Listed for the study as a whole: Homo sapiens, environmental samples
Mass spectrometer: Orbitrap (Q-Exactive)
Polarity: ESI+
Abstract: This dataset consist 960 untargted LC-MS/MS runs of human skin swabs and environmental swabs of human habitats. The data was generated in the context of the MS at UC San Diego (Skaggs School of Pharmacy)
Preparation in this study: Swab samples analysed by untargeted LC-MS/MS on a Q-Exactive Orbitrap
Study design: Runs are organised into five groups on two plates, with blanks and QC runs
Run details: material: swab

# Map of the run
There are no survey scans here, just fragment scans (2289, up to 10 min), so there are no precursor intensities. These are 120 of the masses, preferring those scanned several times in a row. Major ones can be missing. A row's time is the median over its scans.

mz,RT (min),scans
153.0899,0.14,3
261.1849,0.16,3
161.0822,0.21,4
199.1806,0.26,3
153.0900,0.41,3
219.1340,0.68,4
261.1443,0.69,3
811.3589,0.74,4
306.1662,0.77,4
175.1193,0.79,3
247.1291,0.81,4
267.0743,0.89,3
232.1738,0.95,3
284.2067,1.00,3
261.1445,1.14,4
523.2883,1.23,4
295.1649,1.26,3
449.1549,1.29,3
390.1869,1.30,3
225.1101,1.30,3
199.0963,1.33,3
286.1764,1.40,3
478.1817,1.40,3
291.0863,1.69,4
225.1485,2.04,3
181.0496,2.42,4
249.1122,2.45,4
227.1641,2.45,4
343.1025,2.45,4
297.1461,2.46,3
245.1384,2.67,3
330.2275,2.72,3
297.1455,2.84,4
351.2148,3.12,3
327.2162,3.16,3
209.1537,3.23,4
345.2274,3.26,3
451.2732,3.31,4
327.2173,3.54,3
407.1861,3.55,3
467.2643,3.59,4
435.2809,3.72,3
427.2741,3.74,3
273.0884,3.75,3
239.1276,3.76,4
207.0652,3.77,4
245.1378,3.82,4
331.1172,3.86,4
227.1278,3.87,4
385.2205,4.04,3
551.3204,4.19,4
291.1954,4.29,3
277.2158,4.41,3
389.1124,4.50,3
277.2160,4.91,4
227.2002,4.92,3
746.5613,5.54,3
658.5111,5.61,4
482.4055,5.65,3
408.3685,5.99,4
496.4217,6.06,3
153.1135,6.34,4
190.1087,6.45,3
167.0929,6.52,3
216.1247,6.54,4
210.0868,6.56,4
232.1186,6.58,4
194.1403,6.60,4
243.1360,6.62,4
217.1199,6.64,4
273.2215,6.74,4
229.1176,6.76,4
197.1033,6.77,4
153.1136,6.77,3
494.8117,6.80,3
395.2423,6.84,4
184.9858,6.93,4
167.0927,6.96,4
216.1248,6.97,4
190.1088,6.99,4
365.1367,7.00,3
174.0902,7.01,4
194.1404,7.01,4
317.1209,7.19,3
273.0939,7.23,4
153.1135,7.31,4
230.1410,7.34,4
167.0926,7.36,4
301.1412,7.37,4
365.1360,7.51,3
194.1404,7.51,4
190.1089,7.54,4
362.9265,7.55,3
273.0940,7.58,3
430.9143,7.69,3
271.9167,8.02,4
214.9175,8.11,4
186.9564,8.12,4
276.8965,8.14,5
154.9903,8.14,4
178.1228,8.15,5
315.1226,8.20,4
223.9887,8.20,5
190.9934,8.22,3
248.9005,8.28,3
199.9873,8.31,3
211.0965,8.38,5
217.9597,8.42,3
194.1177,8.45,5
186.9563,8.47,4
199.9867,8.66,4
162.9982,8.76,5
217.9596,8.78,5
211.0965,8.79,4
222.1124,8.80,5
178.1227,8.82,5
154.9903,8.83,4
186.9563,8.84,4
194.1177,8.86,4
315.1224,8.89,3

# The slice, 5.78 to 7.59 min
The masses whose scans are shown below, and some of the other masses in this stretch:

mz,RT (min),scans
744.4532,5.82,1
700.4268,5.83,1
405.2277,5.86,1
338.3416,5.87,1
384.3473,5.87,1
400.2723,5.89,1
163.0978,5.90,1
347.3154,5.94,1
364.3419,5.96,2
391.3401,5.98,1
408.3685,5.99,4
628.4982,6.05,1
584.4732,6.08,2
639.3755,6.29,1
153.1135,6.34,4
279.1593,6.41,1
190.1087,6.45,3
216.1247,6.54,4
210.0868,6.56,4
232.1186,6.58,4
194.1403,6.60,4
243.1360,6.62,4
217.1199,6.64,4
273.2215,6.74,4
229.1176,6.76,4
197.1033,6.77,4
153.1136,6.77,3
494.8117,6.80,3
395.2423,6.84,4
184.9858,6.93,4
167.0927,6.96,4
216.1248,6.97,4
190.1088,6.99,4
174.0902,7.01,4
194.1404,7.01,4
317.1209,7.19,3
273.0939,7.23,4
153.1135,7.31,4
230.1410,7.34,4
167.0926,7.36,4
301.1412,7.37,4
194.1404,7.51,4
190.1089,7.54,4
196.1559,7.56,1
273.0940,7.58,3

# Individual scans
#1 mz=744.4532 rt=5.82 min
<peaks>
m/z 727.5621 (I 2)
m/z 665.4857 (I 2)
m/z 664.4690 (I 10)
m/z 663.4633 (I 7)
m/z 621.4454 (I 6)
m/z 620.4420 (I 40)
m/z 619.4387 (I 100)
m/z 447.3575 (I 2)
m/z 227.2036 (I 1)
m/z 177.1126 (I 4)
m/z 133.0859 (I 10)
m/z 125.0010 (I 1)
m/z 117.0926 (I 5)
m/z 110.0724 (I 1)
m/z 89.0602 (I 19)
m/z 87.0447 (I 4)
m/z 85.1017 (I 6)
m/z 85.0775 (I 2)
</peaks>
Low-mass fragments fit 89.0602 C4H9O2+, 85.1017 C6H13+.

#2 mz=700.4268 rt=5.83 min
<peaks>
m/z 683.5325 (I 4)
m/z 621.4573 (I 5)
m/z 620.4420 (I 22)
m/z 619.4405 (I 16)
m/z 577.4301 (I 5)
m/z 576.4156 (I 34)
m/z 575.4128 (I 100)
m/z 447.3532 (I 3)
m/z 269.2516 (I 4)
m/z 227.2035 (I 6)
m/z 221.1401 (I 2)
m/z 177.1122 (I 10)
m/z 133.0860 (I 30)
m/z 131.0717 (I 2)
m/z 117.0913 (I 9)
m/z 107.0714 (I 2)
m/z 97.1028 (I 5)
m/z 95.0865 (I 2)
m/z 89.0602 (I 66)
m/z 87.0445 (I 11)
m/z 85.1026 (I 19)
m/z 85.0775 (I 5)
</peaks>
Ion formula probably C36H62NO12+.
Peak assignments:
  87.0445 C4H7O2+
  89.0602 C4H9O2+
  117.0913 C6H13O2+
  133.0860 C6H13O3+
  177.1122 C8H17O4+
  575.4128 C31H59O9+

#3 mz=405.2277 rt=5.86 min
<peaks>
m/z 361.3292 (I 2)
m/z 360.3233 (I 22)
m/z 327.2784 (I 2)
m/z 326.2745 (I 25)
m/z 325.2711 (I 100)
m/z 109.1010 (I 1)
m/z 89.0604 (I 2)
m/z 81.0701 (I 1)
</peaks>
Ion C18H38NaO6S+, likely [M+Na]+ of C18H38O6S; structure open. Likely class: Organic sulfuric acids and derivatives.
Structure candidates for C18H38O6S [M+Na]+, most likely first:
  2-(2-tetradecoxyethoxy)ethyl hydrogen sulfate, CCCCCCCCCCCCCCOCCOCCOS(=O)(=O)O, p=43%
  not listed, p=57%
Peak assignments:
  325.2711 C18H38NaO3+

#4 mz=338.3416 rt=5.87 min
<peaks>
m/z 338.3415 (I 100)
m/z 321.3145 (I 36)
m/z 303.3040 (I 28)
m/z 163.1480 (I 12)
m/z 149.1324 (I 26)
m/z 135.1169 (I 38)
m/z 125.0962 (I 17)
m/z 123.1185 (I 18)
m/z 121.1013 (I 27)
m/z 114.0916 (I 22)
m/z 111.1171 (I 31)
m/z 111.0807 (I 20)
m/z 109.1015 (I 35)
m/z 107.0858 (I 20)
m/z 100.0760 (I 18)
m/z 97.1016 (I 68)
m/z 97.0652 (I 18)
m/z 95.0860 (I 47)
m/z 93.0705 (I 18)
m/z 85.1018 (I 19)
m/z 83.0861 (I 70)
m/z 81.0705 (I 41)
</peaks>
Composition C22H44NO+; not identified further. Likely class: Fatty Acyls.
Peak assignments:
  81.0705 C6H9+
  83.0861 C6H11+
  85.1018 C6H13+
  93.0705 C7H9+
  95.0860 C7H11+
  97.0652 C6H9O+
  97.1016 C7H13+
  100.0760 C5H10NO+
  107.0858 C8H11+
  109.1015 C8H13+
  111.0807 C7H11O+
  111.1171 C8H15+
  114.0916 C6H12NO+
  121.1013 C9H13+
  125.0962 C8H13O+
  135.1169 C10H15+
  149.1324 C11H17+
  163.1480 C12H19+
  303.3040 C22H39+
  321.3145 C22H41O+
  338.3415 precursor

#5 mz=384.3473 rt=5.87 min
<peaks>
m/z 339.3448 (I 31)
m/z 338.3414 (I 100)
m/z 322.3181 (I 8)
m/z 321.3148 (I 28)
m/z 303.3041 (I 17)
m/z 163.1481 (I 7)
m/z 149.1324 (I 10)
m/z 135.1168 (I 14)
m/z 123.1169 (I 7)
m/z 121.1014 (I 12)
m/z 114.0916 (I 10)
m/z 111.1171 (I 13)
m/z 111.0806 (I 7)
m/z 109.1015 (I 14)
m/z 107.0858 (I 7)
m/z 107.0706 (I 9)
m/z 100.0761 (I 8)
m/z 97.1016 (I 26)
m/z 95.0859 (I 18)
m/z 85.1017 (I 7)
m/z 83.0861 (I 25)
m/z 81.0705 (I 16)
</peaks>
Ion C23H46NO3+, likely [M+H]+ of C23H45NO3; structure open.
Structure candidates for C23H45NO3 [M+H]+, most likely first:
  23-amino-23-oxotricosanoic acid, NC(=O)CCCCCCCCCCCCCCCCCCCCCC(=O)O, p=9%
  2-amino-8-oxotricosanoic acid, CCCCCCCCCCCCCCCC(=O)CCCCCC(N)C(=O)O, p=5%
  not listed, p=86%
Peak assignments:
  81.0705 C6H9+
  83.0861 C6H11+
  85.1017 C6H13+
  95.0859 C7H11+
  97.1016 C7H13+
  100.0761 C5H10NO+
  107.0706 C4H11O3+
  107.0858 C8H11+
  109.1015 C8H13+
  111.0806 C7H11O+
  111.1171 C8H15+
  114.0916 C6H12NO+
  121.1014 C9H13+
  123.1169 C9H15+
  135.1168 C10H15+
  149.1324 C11H17+
  163.1481 C12H19+
  303.3041 C22H39+
  321.3148 C22H41O+
  338.3414 C22H44NO+

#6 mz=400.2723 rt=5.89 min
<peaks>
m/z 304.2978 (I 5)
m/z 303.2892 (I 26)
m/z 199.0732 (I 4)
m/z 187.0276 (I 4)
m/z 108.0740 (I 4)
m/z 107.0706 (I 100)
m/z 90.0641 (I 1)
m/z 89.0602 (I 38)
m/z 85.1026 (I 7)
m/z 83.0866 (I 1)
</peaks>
Comes out with scan 3, and together they fit one molecule, C18H38O6S, as [M+Na]+ there and [M+NH4]+ here. Tentatively 2-(2-tetradecoxyethoxy)ethyl hydrogen sulfate, CCCCCCCCCCCCCCOCCOCCOS(=O)(=O)O or a related isomer (C18H38O6S, [M+NH4]+). Likely class: Organic sulfuric acids and derivatives.
Peak assignments:
  89.0602 C4H9O2+
  107.0706 C4H11O3+
  303.2892 C18H39O3+

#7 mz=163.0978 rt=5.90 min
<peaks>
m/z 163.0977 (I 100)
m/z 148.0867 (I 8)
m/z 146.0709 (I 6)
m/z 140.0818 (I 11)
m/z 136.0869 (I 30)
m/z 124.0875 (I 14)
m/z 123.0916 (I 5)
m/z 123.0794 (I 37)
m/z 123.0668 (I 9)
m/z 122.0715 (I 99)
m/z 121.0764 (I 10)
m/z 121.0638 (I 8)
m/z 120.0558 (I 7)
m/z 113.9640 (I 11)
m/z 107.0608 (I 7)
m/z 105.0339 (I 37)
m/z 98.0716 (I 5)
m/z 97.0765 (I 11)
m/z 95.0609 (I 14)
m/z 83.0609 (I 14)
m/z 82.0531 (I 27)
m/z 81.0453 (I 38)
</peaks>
Composition C8H11N4+; not identified further.
Peak assignments:
  81.0453 C4H5N2+
  83.0609 C4H7N2+
  95.0609 C5H7N2+
  97.0765 C5H9N2+
  98.0716 C4H8N3+
  107.0608 C6H7N2+
  120.0558 C6H6N3+
  121.0764 C7H9N2+
  122.0715 C6H8N3+
  123.0668 C5H7N4+
  123.0794 C6H9N3+•
  123.0916 C7H11N2+
  124.0875 C6H10N3+
  136.0869 C7H10N3+
  146.0709 C8H8N3+
  163.0977 precursor

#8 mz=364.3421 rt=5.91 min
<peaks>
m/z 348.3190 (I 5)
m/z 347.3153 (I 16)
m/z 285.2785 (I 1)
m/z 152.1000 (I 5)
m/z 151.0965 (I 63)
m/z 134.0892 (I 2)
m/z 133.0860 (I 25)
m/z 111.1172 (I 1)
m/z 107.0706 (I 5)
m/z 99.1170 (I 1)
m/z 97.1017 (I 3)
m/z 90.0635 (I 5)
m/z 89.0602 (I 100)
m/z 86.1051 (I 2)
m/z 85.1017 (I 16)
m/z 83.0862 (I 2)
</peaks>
Tentatively 2-[2-(2-tetradecoxyethoxy)ethoxy]ethanol, CCCCCCCCCCCCCCOCCOCCOCCO or a related isomer (C20H42O4, [M+NH4]+). Likely class: Organooxygen compounds.
Peak assignments:
  85.1017 C6H13+
  107.0706 C4H11O3+
  151.0965 C6H15O4+
  347.3153 C20H43O4+

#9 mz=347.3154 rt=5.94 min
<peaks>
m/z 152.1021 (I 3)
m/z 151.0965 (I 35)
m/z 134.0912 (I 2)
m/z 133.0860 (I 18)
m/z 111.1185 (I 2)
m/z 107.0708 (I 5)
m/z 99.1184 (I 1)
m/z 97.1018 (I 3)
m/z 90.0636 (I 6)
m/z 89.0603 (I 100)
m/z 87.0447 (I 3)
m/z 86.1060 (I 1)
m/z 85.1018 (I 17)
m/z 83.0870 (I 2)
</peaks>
Appears at about the same time as scan 8, and together they fit one molecule, C20H42O4, as [M+NH4]+ there and [M+H]+ here. So this ion is probably C20H43O4+.
Peak assignments:
  85.1018 C6H13+
  107.0708 C4H11O3+
  151.0965 C6H15O4+

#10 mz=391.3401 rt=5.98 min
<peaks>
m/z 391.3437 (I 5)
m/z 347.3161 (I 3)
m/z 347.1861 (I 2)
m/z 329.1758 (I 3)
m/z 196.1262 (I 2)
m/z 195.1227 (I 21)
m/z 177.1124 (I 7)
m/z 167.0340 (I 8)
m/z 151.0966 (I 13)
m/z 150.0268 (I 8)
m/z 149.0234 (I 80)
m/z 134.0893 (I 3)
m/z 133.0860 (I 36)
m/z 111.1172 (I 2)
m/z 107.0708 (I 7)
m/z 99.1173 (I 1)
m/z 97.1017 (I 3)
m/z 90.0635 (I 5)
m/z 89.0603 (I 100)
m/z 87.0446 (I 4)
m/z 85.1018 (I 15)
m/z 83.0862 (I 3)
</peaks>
Composition C22H47O5+; not identified further. Likely class: Organooxygen compounds. Possibly formed in the source.
Peak assignments:
  85.1018 C6H13+
  87.0446 C4H7O2+
  107.0708 C4H11O3+
  151.0966 C6H15O4+
  195.1227 C8H19O5+
  391.3437 precursor

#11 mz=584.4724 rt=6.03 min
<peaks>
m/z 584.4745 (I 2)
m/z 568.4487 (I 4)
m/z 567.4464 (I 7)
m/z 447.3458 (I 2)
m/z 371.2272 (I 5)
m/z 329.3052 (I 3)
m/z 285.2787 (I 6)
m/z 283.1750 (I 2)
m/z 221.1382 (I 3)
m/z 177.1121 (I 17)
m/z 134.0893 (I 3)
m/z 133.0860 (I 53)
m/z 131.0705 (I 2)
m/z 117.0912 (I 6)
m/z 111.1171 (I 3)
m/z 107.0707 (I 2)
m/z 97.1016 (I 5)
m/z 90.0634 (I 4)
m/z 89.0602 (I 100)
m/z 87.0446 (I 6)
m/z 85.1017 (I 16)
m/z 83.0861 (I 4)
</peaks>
Composition C30H66NO9+; not identified further. Likely class: Organooxygen compounds.
Peak assignments:
  83.0861 C6H11+
  85.1017 C6H13+
  87.0446 C4H7O2+
  89.0602 C4H9O2+
  97.1016 C7H13+
  117.0912 C6H13O2+
  133.0860 C6H13O3+
  177.1121 C8H17O4+
  285.2787 C18H37O2+
  371.2272 C16H35O9+
  567.4464 C30H63O9+
  584.4745 precursor

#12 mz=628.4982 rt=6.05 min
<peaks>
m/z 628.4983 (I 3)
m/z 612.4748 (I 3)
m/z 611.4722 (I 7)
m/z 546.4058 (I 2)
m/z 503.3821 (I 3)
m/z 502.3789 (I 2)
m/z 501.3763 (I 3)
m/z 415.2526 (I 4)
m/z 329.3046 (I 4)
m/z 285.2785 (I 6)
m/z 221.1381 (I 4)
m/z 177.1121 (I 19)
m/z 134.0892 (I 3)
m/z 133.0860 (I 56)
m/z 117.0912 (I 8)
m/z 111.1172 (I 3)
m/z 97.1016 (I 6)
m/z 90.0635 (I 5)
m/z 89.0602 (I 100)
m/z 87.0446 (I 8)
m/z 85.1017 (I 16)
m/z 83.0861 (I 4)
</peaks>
Composition C32H70NO10+; not identified further. Likely class: Organooxygen compounds.
Peak assignments:
  85.1017 C6H13+
  87.0446 C4H7O2+
  89.0602 C4H9O2+
  97.1016 C7H13+
  117.0912 C6H13O2+
  133.0860 C6H13O3+
  177.1121 C8H17O4+
  285.2785 C18H37O2+
  611.4722 C32H67O10+
  628.4983 precursor

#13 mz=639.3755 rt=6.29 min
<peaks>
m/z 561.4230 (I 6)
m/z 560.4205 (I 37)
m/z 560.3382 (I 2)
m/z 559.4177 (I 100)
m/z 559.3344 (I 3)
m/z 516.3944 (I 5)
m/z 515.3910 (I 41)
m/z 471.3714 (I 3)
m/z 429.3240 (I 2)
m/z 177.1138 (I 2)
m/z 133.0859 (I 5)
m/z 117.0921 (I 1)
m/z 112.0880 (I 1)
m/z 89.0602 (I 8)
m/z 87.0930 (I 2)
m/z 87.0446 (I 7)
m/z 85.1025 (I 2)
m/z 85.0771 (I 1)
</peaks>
Ion C29H60NaO11S+, likely [M+Na]+ of C29H60O11S; structure open. Likely class: Organic sulfuric acids and derivatives.
Structure candidates for C29H60O11S [M+Na]+, most likely first:
  CCCCCCCCCCCCCCCOCCOCCOCCOCCOCCOCCOCCOS(=O)(=O)O (in silico), p=20%
  not listed, p=80%
Peak assignments:
  87.0446 C4H7O2+
  89.0602 C4H9O2+
  133.0859 C6H13O3+
  515.3910 C27H56NaO7+
  559.4177 C29H60NaO8+

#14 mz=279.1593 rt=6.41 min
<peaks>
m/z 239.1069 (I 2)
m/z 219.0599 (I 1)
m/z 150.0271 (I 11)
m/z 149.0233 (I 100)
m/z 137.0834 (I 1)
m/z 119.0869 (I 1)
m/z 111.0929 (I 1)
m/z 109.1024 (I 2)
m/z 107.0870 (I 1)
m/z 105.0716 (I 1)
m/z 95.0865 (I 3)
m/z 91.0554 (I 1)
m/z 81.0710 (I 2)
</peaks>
[M+H]+, C16H22O4, O=C(OCCCC)c1ccccc1C(=O)OCCCC, Dibutyl phthalate [level 2] Regioisomers cannot be ruled out by MS2. Belongs to Benzenoids / Benzene and substituted derivatives.
Peak assignments:
  95.0865 C7H11+
  149.0233 C8H5O3+

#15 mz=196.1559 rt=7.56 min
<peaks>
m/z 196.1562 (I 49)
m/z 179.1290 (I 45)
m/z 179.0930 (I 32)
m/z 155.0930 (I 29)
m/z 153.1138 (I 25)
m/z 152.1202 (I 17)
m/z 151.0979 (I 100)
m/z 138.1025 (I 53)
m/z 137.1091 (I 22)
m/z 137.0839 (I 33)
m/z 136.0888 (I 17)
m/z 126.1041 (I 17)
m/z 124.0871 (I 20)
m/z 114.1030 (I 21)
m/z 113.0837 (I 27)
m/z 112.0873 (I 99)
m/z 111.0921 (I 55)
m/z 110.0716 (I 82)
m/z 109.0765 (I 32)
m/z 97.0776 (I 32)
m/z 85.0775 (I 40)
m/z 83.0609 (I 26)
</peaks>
Ion formula probably C9H18N5+.
Peak assignments:
  83.0609 C4H7N2+
  109.0765 C6H9N2+
  110.0716 C5H8N3+
  111.0921 C6H11N2+
  112.0873 C5H10N3+
  114.1030 C5H12N3+
  124.0871 C6H10N3+
  138.1025 C7H12N3+
  151.0979 C7H11N4+
  153.1138 C7H13N4+
  179.1290 C9H15N4+
  196.1562 precursor

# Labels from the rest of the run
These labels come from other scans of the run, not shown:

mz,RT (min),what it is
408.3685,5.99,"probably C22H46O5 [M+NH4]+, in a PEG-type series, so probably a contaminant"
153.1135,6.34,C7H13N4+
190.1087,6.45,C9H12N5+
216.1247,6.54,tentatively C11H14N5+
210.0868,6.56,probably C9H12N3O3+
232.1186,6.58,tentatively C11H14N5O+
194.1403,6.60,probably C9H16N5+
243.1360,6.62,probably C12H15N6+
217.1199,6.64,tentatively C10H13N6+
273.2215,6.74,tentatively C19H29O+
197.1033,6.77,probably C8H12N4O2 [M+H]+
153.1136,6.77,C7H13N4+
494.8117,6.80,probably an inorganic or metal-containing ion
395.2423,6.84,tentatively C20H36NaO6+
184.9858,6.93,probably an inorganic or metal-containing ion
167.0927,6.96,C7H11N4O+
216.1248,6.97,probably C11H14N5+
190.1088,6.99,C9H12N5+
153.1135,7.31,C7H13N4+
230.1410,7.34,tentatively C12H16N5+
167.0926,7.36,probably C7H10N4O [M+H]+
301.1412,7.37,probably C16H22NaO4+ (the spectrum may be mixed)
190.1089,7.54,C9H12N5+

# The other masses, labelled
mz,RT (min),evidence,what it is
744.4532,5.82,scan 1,unassigned
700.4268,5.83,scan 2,tentatively C36H62NO12+
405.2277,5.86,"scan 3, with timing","probably [M+Na]+ of the molecule that gives 400.2723 (C18H38O6S), usually a lab contaminant"
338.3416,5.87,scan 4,C22H44NO+
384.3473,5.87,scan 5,probably C23H45NO3 [M+H]+
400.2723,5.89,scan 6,"tentatively 2-(2-tetradecoxyethoxy)ethyl hydrogen sulfate or an isomer, C18H38O6S [M+NH4]+, usually a lab contaminant"
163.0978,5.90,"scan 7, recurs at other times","C8H11N4+ (perhaps background, or a peak's tail)"
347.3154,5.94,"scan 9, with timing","probably [M+H]+ of the molecule that gives 364.3419 (tentatively 2-[2-(2-tetradecoxyethoxy)ethoxy]ethanol or an isomer), usually a lab contaminant"
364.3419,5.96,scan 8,"tentatively 2-[2-(2-tetradecoxyethoxy)ethoxy]ethanol or an isomer, C20H42O4 [M+NH4]+, usually a lab contaminant"
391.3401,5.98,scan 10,C22H47O5+
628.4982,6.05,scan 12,"C32H70NO10+, in a PEG-type series, so probably a contaminant"
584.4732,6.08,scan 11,"C30H66NO9+, in a PEG-type series, so probably a contaminant"
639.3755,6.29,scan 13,probably C29H60O11S [M+Na]+
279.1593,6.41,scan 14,"putatively Dibutyl phthalate or an isomer, C16H22O4 [M+H]+, usually a lab contaminant"
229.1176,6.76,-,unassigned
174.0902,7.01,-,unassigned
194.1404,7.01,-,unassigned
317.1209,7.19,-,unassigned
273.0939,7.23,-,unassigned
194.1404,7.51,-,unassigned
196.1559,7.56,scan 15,tentatively C9H18N5+
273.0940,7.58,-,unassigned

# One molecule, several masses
- At 5.89 min, 2 masses probably come from one molecule, tentatively 2-(2-tetradecoxyethoxy)ethyl hydrogen sulfate or an isomer (C18H38O6S), usually a lab contaminant: 400.2723 [M+NH4]+ and 405.2277 [M+Na]+.
- At 5.96 min, 2 masses probably come from one molecule, tentatively 2-[2-(2-tetradecoxyethoxy)ethoxy]ethanol or an isomer (C20H42O4), usually a lab contaminant: 364.3419 [M+NH4]+ and 347.3154 [M+H]+.